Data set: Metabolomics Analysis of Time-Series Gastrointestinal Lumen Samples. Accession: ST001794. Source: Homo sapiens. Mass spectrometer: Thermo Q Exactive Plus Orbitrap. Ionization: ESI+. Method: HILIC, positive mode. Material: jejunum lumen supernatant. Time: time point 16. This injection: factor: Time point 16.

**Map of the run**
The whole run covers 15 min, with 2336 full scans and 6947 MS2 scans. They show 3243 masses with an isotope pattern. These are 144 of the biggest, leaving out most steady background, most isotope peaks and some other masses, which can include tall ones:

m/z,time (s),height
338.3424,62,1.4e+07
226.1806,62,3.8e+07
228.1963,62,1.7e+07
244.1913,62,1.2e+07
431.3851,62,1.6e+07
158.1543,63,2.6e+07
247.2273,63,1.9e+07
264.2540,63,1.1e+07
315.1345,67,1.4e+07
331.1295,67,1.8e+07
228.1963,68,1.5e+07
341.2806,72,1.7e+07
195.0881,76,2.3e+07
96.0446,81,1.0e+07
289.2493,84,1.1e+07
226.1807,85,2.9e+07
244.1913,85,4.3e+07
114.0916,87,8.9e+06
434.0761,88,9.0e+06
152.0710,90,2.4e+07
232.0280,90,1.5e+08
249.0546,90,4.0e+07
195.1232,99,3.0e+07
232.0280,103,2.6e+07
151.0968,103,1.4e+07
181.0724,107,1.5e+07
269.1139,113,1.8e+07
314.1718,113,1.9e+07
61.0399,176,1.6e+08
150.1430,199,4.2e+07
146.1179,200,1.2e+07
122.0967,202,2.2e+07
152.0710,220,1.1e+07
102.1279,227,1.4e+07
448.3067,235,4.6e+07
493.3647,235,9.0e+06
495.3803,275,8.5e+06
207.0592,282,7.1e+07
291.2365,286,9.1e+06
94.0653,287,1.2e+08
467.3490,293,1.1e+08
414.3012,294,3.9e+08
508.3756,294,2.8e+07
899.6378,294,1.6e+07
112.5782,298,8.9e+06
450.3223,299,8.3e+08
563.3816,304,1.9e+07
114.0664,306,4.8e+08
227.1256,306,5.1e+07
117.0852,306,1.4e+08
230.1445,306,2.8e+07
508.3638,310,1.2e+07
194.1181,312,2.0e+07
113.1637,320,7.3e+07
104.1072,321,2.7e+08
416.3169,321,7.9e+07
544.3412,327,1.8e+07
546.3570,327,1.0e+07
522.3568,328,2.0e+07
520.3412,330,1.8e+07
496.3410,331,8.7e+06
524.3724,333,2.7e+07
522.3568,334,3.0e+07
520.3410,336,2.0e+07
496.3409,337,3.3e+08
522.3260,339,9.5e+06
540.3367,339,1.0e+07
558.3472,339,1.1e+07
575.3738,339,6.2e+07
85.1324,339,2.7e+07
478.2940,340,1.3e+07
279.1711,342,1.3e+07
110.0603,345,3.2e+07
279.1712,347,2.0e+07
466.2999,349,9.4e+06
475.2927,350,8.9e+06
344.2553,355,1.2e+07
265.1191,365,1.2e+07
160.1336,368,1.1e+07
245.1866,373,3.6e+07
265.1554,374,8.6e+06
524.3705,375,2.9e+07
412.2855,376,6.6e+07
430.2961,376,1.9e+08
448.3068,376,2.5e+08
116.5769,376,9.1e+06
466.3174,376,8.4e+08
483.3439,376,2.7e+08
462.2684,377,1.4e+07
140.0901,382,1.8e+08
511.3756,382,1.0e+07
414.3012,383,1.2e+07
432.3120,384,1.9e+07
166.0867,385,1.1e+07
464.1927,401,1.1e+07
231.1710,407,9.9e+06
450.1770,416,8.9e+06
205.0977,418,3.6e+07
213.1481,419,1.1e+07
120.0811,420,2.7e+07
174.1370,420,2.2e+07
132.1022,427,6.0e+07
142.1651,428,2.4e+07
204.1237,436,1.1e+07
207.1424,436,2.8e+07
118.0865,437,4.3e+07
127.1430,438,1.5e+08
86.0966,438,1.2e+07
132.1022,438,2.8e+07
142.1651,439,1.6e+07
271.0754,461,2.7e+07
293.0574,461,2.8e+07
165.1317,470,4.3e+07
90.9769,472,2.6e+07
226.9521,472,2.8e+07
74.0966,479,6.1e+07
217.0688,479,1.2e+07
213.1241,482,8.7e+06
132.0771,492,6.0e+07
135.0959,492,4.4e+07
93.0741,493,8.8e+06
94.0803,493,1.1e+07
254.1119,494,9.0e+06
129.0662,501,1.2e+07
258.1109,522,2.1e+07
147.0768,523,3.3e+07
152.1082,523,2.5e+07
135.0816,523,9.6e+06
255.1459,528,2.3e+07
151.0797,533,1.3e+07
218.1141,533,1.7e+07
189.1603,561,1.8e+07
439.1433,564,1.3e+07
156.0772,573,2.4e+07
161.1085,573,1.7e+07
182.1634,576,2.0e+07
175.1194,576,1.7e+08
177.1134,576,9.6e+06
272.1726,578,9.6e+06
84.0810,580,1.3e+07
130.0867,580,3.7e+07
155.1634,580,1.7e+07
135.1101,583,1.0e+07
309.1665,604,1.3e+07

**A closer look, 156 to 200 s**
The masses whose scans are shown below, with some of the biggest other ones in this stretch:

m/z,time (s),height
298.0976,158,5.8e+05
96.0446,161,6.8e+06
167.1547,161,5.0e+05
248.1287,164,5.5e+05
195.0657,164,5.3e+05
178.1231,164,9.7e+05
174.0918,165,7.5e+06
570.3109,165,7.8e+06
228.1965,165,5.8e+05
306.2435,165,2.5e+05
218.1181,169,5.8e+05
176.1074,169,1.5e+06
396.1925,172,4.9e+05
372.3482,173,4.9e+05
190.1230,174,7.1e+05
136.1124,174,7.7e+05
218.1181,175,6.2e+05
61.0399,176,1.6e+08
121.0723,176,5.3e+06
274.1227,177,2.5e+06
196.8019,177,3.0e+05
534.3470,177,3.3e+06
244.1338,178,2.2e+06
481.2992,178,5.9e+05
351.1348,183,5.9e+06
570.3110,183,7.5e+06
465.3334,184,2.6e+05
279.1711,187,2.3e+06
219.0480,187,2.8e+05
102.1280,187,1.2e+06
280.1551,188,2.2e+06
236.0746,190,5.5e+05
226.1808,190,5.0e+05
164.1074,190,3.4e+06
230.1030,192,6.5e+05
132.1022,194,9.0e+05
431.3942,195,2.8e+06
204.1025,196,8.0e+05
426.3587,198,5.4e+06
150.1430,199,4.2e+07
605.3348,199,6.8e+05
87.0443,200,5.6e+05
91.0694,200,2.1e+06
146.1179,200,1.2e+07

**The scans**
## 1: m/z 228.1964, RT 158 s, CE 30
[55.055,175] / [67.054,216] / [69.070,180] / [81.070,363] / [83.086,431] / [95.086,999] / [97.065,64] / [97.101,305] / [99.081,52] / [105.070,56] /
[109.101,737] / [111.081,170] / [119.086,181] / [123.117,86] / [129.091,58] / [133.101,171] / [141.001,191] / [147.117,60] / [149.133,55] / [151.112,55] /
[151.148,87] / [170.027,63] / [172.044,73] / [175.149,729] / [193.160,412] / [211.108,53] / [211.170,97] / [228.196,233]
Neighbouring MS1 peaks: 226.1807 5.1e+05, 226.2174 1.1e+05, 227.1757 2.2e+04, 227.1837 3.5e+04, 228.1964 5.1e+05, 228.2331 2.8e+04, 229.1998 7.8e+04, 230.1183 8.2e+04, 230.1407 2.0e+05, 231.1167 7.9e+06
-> Composition C13H26NO2+; not identified further. Estimated probability 1.00. Likely class: Fatty Acyls.
Peaks:
55.055 C4H7+
67.054 C5H7+
69.070 C5H9+
81.070 C6H9+
83.086 C6H11+
95.086 C7H11+
97.065 C6H9O+
97.101 C7H13+
99.081 C6H11O+
105.070 C8H9+
109.101 C8H13+
111.081 C7H11O+
119.086 C9H11+
123.117 C9H15+
129.091 C7H13O2+ loss of C6H13N
133.101 C10H13+
147.117 C11H15+
149.133 C11H17+
151.112 C10H15O+
151.148 C11H19+ loss of C2H7NO2
175.149 C13H19+ loss of 2 H2O + NH3
193.160 C13H21O+ loss of H2O + NH3
211.170 C13H23O2+ loss of NH3
228.196 C13H26NO2+ (precursor)

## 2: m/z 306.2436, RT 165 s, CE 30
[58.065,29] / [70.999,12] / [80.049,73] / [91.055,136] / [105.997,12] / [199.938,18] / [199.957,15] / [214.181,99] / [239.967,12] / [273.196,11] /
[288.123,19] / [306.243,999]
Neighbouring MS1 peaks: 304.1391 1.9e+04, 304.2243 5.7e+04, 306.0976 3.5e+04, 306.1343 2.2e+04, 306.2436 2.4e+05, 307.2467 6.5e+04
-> Ion C19H32NO2+, likely [M]+ of C19H32NO2; structure open. Estimated probability 0.90.
Peaks:
58.065 C3H8N+
80.049 C5H6N+
91.055 C7H7+
214.181 C12H24NO2+ loss of C7H8
306.243 C19H32NO2+ (precursor)
Structure candidates for C19H32NO2 [M]+, most likely first:
C[N+](C)(CCCCCCCCCC(=O)O)Cc1ccccc1 (in silico) 0.22
none of these 0.78

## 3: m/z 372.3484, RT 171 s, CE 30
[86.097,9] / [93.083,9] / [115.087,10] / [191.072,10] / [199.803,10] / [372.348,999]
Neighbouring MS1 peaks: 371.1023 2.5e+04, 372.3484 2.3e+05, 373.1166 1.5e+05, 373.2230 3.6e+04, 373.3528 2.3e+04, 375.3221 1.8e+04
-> Tentative composition C22H46NO3+.

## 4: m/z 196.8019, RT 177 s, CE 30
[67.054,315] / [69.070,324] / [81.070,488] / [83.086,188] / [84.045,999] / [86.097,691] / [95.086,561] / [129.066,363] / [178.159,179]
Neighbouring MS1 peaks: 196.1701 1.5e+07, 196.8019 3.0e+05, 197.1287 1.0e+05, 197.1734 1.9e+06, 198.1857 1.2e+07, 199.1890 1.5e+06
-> Formula: undetermined. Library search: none. The spectrum may be mixed.

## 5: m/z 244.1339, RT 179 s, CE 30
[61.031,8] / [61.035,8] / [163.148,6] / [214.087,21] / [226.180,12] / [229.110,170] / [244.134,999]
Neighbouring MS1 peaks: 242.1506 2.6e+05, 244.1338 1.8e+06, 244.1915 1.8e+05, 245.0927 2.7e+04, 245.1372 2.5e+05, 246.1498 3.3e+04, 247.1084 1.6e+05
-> Ion C15H18NO2+, likely [M+H]+ of C15H17NO2; structure open. Estimated probability 0.71.
Peaks:
214.087 C13H12NO2+ loss of C2H6
229.110 C14H15NO2+•
244.134 C15H18NO2+ (precursor)
Structure candidates for C15H17NO2 [M+H]+, most likely first:
4-methoxy-N-(4-methoxyphenyl)-N-methylaniline, COc1ccc(N(C)c2ccc(OC)cc2)cc1 0.17
5,8-dimethoxy-1,2,3,4-tetrahydroacridine, COc1ccc(OC)c2nc3c(cc12)CCCC3 0.05
none of these 0.78

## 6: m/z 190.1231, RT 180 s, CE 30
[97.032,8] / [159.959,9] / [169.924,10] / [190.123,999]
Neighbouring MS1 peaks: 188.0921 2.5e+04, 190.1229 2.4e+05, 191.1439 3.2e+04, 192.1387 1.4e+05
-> Tentative composition C12H16NO+.

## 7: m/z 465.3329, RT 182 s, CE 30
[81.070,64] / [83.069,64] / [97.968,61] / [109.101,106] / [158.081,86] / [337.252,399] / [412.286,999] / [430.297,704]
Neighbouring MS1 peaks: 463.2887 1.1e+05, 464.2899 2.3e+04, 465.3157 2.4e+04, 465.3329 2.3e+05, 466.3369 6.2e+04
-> Ion C26H45N2O5+, likely [M+NH4]+ of C26H41NO5; structure open. Estimated probability 0.87. Likely class: Steroids and steroid derivatives.
Peaks:
81.070 C6H9+
109.101 C8H13+
158.081 C7H12NO3+
412.286 C26H38NO3+ loss of 2 H2O + NH3
430.297 C26H40NO4+ loss of H2O + NH3

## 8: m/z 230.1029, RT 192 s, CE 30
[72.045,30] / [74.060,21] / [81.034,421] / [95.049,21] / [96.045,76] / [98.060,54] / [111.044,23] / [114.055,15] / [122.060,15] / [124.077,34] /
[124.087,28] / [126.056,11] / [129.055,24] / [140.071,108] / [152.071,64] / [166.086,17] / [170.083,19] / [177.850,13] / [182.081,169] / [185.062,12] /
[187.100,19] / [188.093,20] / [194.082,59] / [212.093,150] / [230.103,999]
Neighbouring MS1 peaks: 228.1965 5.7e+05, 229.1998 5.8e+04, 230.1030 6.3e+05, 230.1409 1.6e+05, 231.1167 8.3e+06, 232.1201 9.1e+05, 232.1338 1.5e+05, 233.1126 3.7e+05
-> Tentative composition C10H16NO5+. Estimated probability 0.70.
Peaks:
72.045 C3H6NO+
74.060 C3H8NO+
81.034 C5H5O+
95.049 C6H7O+
96.045 C5H6NO+
98.060 C5H8NO+
111.044 C6H7O2+
129.055 C6H9O3+
140.071 C7H10NO2+ loss of C3H6O3
152.071 C8H10NO2+ loss of C2H6O3
182.081 C9H12NO3+ loss of CH4O2
188.093 C8H14NO4+ loss of C2H2O
194.082 C10H12NO3+ loss of 2 H2O
212.093 C10H14NO4+ loss of H2O
230.103 C10H16NO5+ (precursor)
Structure candidates for C10H17NO6 [M+H-H2O]+, most likely first:
C=CC(=O)N(C)C1C(O)OC(CO)C(O)C1O 0.10
CC(=O)N(C(C)=O)C1COC(CO)C(O)C1O (in silico) 0.05
none of these 0.85

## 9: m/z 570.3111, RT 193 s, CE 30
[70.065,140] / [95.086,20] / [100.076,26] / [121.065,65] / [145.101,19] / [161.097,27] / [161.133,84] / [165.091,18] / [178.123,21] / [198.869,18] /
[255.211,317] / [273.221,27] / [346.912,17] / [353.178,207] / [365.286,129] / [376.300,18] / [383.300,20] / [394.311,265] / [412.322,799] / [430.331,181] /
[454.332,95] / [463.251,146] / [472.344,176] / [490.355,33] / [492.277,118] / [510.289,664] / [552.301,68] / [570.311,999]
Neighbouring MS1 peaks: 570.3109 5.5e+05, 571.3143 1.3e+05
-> Ion C29H48NO8S+, likely [M+H]+ of C29H47NO8S; structure open. Estimated probability 0.96. Likely class: Steroids and steroid derivatives.
Peaks:
70.065 C4H8N+
121.065 C8H9O+
161.133 C12H17+
255.211 C19H27+
353.178 C19H29O4S+
365.286 C26H37O+
394.311 C27H40NO+
412.322 C27H42NO2+
472.344 C29H46NO4+ loss of H2O4S
490.355 C29H48NO5+ loss of SO3
510.289 C27H44NO6S+ loss of C2H4O2
552.301 C29H46NO7S+ loss of H2O
570.311 C29H48NO8S+ (precursor)

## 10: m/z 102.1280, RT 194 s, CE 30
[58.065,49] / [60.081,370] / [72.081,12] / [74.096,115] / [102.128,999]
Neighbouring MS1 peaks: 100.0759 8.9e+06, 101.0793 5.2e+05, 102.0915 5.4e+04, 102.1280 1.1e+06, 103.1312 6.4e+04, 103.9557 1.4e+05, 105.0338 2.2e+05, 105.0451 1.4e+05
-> Composition C6H16N+; not identified further. Estimated probability 1.00. Likely class: Organonitrogen compounds.
Peaks:
58.065 C3H8N+ loss of C3H8
60.081 C3H10N+ loss of C3H6
74.096 C4H12N+ loss of C2H4
102.128 C6H16N+ (precursor)

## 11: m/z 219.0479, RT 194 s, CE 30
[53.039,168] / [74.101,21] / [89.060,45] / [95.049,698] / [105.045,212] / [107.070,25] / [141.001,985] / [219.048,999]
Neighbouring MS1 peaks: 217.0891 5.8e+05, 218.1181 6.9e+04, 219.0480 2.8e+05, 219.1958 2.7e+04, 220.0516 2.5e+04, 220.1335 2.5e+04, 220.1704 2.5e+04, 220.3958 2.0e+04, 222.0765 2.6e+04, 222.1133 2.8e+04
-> Composition C12H11O2S+; not identified further. Estimated probability 1.00. Likely class: Benzene and substituted derivatives.
Peaks:
53.039 C4H5+
95.049 C6H7O+
141.001 C6H5O2S+ loss of C6H6
219.048 C12H11O2S+ (precursor)

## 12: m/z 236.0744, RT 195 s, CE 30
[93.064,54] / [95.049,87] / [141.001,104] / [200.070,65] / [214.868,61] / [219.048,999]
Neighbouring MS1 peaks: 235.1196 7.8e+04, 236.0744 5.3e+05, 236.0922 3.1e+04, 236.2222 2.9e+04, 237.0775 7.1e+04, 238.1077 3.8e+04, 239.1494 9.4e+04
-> Best structure, with high confidence: Diphenylsulfone, O=S(=O)(c1ccccc1)c1ccccc1 (C12H10O2S, [M+NH4]+). Estimated probability 0.94. Likely class: Benzene and substituted derivatives.
Peaks:
95.049 C6H7O+
141.001 C6H5O2S+ loss of C6H9N
219.048 C12H11O2S+ loss of NH3
Structure candidates for C12H10O2S [M+NH4]+, most likely first:
Diphenylsulfone, O=S(=O)(c1ccccc1)c1ccccc1 0.94
none of these 0.06

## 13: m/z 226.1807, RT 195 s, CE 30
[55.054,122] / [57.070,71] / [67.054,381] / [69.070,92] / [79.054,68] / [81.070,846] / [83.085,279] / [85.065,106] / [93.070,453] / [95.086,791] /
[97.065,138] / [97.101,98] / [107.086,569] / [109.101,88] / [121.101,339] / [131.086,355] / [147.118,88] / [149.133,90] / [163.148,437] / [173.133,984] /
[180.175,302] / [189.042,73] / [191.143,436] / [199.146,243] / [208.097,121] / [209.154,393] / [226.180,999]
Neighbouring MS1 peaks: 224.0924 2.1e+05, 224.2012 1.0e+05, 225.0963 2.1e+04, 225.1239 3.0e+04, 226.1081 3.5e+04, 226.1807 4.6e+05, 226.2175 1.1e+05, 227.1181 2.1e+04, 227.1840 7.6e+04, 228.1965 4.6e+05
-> Composition C13H24NO2+; not identified further. Estimated probability 1.00.
Peaks:
55.054 C4H7+
57.070 C4H9+
67.054 C5H7+
69.070 C5H9+
79.054 C6H7+
81.070 C6H9+
83.085 C6H11+
85.065 C5H9O+
93.070 C7H9+
95.086 C7H11+
97.065 C6H9O+
97.101 C7H13+
107.086 C8H11+
109.101 C8H13+
121.101 C9H13+
131.086 C10H11+
147.118 C11H15+
149.133 C11H17+ loss of C2H7NO2
163.148 C12H19+ loss of CH5NO2
173.133 C13H17+ loss of 2 H2O + NH3
180.175 C12H22N+ loss of CH2O2
191.143 C13H19O+ loss of H2O + NH3
209.154 C13H21O2+ loss of NH3
226.180 C13H24NO2+ (precursor)

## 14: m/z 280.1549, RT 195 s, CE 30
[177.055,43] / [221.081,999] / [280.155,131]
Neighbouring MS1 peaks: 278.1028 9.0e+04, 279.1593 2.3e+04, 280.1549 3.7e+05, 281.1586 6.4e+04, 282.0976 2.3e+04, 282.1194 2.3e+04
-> Ion C15H22NO4+, likely [M]+ of C15H22NO4; structure open. Estimated probability 0.98. Likely class: Cinnamic acids and derivatives.
Peaks:
177.055 C10H9O3+
221.081 C12H13O4+ loss of C3H9N
280.155 C15H22NO4+ (precursor)
Structure candidates for C15H22NO4 [M]+, most likely first:
Feruloylcholine, COc1cc(C=CC(=O)OCC[N+](C)(C)C)ccc1O 0.46
none of these 0.54

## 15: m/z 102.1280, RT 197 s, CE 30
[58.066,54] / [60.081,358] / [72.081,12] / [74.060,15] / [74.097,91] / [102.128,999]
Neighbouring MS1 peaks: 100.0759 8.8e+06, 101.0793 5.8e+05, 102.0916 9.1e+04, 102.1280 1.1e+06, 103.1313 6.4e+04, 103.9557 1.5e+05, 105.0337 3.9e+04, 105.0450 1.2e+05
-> Composition C6H16N+; not identified further. Estimated probability 1.00. Likely class: Organonitrogen compounds.
Peaks:
58.066 C3H8N+ loss of C3H8
60.081 C3H10N+ loss of C3H6
74.097 C4H12N+ loss of C2H4
102.128 C6H16N+ (precursor)

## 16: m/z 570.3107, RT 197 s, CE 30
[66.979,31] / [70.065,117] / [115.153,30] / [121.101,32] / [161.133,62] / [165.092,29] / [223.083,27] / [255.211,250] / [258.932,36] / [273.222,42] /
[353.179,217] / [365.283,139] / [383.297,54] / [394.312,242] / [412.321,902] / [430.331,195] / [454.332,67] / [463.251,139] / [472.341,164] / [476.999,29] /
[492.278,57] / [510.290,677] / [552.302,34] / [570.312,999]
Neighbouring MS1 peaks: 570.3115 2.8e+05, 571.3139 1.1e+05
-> Ion C29H48NO8S+, likely [M+H]+ of C29H47NO8S; structure open. Estimated probability 0.96. Likely class: Steroids and steroid derivatives.
Peaks:
70.065 C4H8N+
161.133 C12H17+
255.211 C19H27+
273.222 C19H29O+
353.179 C19H29O4S+
383.297 C26H39O2+
394.312 C27H40NO+
412.321 C27H42NO2+
430.331 C27H44NO3+
463.251 C26H39O5S+
492.278 C27H42NO5S+ loss of C2H6O3
510.290 C27H44NO6S+ loss of C2H4O2
570.312 C29H48NO8S+ (precursor)

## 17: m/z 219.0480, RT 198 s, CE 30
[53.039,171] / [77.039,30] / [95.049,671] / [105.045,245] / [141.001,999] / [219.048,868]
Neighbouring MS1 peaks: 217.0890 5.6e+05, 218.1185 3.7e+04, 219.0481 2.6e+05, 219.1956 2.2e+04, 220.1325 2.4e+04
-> Composition C12H11O2S+; not identified further. Estimated probability 1.00. Likely class: Benzene and substituted derivatives.
Peaks:
53.039 C4H5+
95.049 C6H7O+
141.001 C6H5O2S+ loss of C6H6
219.048 C12H11O2S+ (precursor)

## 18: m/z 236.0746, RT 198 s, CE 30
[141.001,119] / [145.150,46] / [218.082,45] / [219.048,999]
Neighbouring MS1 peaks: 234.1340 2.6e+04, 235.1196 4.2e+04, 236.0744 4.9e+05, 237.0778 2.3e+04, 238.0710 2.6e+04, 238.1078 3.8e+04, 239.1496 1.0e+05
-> Composition C12H14NO2S+; not identified further. Estimated probability 0.92.
Peaks:
141.001 C6H5O2S+ loss of C6H9N
219.048 C12H11O2S+ loss of NH3

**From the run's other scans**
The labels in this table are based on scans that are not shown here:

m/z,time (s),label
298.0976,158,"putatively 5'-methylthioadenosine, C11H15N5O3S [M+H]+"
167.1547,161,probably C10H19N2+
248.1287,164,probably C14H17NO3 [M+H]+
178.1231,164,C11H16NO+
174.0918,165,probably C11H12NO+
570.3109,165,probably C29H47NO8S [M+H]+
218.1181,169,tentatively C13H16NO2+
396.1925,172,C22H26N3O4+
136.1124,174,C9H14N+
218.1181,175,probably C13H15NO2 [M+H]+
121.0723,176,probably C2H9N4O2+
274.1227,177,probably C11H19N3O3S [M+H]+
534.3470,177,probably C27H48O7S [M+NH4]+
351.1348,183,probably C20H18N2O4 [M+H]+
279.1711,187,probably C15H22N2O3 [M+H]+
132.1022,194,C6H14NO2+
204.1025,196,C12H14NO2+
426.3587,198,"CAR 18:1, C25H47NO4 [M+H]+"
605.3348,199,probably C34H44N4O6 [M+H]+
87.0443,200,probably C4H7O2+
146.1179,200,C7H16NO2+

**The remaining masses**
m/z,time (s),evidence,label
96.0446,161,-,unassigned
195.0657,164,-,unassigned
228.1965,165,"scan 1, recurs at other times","C13H26NO2+ (perhaps background, or a peak's tail)"
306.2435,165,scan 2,probably C19H32NO2 [M]+
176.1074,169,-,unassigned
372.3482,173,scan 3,tentatively C22H46NO3+
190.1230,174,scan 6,tentatively C12H16NO+
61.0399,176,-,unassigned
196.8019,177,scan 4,unassigned
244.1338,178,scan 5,probably C15H17NO2 [M+H]+
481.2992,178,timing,probably [M+H-2H2O]+ of the molecule that gives 534.3470 (C27H48O7S)
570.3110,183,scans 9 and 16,probably C29H47NO8S [M+H]+
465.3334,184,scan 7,probably C26H41NO5 [M+NH4]+
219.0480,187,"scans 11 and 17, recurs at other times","C12H11O2S+ (perhaps background, or a peak's tail)"
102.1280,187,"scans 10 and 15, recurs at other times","C6H16N+ (perhaps background, or a peak's tail)"
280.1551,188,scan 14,probably C15H22NO4 [M]+
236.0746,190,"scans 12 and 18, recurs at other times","Diphenylsulfone, C12H10O2S [M+NH4]+, usually a lab contaminant (perhaps background, or a peak's tail)"
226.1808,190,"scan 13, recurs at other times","C13H24NO2+ (perhaps background, or a peak's tail)"
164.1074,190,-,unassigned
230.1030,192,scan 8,tentatively C10H16NO5+
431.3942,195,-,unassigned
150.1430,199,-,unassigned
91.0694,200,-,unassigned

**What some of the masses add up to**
- At 177 s, 2 masses probably come from one molecule, C27H48O7S: 534.3470 [M+NH4]+ and 481.2992 [M+H-2H2O]+.